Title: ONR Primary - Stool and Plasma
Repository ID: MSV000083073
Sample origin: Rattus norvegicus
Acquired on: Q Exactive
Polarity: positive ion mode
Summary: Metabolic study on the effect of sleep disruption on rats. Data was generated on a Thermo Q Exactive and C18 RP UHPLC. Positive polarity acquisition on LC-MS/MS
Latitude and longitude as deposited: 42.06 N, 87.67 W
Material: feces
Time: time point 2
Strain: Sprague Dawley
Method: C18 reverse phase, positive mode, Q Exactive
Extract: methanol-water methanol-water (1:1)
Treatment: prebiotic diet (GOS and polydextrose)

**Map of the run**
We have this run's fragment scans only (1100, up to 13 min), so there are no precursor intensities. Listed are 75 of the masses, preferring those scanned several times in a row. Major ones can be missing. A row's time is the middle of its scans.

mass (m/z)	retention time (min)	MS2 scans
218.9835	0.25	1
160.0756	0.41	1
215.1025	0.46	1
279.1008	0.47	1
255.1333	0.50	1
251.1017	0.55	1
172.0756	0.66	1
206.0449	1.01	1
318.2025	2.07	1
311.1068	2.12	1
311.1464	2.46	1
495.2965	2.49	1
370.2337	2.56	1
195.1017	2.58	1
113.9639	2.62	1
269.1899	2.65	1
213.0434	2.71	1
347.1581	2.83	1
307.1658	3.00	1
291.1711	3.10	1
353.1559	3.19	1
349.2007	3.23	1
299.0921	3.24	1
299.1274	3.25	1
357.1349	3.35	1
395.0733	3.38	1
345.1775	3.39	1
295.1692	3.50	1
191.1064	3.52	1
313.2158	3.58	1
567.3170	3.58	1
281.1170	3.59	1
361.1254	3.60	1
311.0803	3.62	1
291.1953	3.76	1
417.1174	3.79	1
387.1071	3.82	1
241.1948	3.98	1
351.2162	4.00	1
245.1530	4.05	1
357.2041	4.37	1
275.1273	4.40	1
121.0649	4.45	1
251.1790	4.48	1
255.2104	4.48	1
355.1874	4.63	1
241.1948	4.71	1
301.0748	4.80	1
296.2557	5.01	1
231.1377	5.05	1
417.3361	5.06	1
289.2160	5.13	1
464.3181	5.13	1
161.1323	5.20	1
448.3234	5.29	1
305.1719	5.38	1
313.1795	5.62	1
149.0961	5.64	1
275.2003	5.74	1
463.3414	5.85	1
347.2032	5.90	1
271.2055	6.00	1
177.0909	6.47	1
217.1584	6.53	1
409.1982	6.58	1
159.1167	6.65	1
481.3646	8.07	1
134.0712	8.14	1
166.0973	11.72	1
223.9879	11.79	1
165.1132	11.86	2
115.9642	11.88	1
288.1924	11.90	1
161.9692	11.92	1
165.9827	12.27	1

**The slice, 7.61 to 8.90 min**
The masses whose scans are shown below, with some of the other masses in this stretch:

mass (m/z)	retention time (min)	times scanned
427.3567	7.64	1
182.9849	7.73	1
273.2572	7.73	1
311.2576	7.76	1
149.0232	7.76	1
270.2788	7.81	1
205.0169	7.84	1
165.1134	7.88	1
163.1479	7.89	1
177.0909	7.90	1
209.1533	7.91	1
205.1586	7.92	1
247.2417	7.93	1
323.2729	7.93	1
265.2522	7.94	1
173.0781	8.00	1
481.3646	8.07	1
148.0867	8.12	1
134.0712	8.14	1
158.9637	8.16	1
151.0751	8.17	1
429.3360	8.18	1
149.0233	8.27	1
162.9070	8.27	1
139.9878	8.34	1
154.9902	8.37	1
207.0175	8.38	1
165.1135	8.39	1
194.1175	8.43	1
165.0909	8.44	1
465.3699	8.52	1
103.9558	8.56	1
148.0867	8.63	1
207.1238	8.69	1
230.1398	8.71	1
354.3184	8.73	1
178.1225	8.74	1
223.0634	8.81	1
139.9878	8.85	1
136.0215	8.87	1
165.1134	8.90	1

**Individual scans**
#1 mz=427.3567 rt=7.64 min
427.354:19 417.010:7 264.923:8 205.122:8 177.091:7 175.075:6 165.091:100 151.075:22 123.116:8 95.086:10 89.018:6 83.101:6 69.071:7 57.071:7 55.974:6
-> Composition C29H47O2+; not identified further. Likely class: Prenol lipids.

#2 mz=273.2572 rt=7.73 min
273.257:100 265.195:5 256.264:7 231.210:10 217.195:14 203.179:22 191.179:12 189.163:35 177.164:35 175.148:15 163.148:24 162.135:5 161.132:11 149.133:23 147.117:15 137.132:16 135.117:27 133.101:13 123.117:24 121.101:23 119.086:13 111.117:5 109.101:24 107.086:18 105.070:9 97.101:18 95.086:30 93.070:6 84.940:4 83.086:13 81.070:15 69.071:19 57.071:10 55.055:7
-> Composition C20H33+; not identified further.

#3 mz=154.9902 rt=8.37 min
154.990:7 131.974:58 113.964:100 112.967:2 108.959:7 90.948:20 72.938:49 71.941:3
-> Reads as inorganic or metal-containing ion.

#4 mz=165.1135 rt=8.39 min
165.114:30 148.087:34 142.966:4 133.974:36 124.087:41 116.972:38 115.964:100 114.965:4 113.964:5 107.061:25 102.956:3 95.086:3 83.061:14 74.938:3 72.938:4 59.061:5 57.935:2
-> Neutral losses: NH3 to 148.087. Ion formula probably C8H13N4+. Some main peaks are unassigned, so the spectrum may be mixed.

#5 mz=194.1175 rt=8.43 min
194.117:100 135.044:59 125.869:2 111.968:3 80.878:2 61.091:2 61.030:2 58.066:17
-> Neutral losses: C3H9N to 135.044. Tentatively (4-carboxyphenyl)methyl-trimethylazanium, C[N+](C)(C)Cc1ccc(C(=O)O)cc1 (C11H16NO2, [M]+).
Candidates for C11H16NO2 [M]+, with the chance of each: (4-carboxyphenyl)methyl-trimethylazanium, C[N+](C)(C)Cc1ccc(C(=O)O)cc1: 0.58; (3-carboxyphenyl)methyl-trimethylazanium, C[N+](C)(C)Cc1cccc(C(=O)O)c1: 0.06; other: 0.36

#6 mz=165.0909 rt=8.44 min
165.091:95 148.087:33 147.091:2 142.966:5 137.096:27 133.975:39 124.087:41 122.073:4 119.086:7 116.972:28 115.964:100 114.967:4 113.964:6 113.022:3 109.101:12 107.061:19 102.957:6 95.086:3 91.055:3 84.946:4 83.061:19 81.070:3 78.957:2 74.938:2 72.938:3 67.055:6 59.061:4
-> Neutral losses: CO to 137.096. Ion formula probably C10H13O2+.

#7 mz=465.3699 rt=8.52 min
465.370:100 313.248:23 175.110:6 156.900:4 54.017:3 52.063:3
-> Ion formula probably C30H50NaO2+.

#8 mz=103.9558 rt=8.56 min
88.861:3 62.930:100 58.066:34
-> Reads as inorganic or metal-containing ion. This scan alone may not settle the call.

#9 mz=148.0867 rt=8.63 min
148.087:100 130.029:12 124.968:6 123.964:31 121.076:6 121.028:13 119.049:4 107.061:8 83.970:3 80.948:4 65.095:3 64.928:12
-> Neutral losses: HCN to 121.076. Ion formula probably C8H10N3+.

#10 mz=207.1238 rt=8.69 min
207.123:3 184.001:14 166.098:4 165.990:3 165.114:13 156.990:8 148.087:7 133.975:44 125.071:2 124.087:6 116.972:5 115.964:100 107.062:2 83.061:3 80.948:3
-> Neutral losses: C2H2O to 165.114. Composition C10H15N4O+; not identified further. This scan alone may not settle the call. Some main peaks are unassigned, so the spectrum may be mixed.

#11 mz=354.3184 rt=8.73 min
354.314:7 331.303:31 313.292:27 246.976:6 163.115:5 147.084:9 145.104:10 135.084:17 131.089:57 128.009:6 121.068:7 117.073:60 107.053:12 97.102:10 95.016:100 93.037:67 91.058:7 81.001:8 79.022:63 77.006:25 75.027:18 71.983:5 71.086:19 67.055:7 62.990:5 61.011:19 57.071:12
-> Fragments with one fitting formula: 97.102 C7H13+, 67.055 C5H7+.

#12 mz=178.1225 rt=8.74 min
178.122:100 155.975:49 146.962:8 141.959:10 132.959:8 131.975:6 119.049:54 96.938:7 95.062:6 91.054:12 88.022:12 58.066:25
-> Neutral losses: C3H9N to 119.049. Composition C11H16NO+; not identified further.

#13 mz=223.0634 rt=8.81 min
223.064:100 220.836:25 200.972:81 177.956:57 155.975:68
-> Reads as metal adduct ion.

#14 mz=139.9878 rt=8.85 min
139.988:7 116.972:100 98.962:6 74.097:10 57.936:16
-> Probably not a sample metabolite as such: nickel adduct ion, NiC4H6N2+.

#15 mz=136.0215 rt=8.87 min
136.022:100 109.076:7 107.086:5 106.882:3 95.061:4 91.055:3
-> Ion formula probably C7H6NS+.

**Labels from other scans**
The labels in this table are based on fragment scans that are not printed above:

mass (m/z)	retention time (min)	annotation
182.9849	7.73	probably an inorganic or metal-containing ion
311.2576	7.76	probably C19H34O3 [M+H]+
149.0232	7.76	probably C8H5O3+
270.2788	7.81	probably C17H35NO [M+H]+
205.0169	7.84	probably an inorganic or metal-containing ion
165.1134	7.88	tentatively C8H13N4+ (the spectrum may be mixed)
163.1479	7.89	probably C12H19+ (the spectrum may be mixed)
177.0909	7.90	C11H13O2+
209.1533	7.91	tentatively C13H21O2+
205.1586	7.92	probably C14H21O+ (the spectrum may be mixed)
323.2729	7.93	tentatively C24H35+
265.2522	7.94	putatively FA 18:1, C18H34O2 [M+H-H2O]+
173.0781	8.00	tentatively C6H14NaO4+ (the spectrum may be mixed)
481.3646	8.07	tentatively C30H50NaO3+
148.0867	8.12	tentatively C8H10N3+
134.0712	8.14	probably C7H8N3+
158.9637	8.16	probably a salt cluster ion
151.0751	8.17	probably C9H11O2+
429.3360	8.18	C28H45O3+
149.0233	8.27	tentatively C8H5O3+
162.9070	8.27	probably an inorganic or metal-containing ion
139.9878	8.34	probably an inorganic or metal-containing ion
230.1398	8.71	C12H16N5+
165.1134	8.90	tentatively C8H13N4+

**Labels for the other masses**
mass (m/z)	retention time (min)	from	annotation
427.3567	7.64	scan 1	C29H47O2+
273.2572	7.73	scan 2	C20H33+
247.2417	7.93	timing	probably [M+H-2H2O]+ of the molecule that gives 265.2522 (putatively FA 18:1)
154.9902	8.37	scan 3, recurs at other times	probably an inorganic or metal-containing ion (perhaps background, or a peak's tail)
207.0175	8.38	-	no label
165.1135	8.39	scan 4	tentatively C8H13N4+ (the spectrum may be mixed)
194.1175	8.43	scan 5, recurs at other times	tentatively (4-carboxyphenyl)methyl-trimethylazanium, C11H16NO2 [M]+, usually a lab contaminant (perhaps background, or a peak's tail)
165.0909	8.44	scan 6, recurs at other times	tentatively C10H13O2+ (perhaps background, or a peak's tail)
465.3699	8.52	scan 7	tentatively C30H50NaO2+
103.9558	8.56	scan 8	probably an inorganic or metal-containing ion
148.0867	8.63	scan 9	tentatively C8H10N3+
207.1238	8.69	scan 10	probably C10H15N4O+ (the spectrum may be mixed)
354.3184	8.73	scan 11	no label
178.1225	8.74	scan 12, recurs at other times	probably C11H16NO+ (perhaps background, or a peak's tail)
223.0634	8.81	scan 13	probably a metal adduct ion
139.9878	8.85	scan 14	probably a nickel adduct ion
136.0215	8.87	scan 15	tentatively C7H6NS+

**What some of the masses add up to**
- At 7.94 min, 2 masses probably come from one molecule, putatively FA 18:1 (C18H34O2): 265.2522 [M+H-H2O]+ and 247.2417 [M+H-2H2O]+.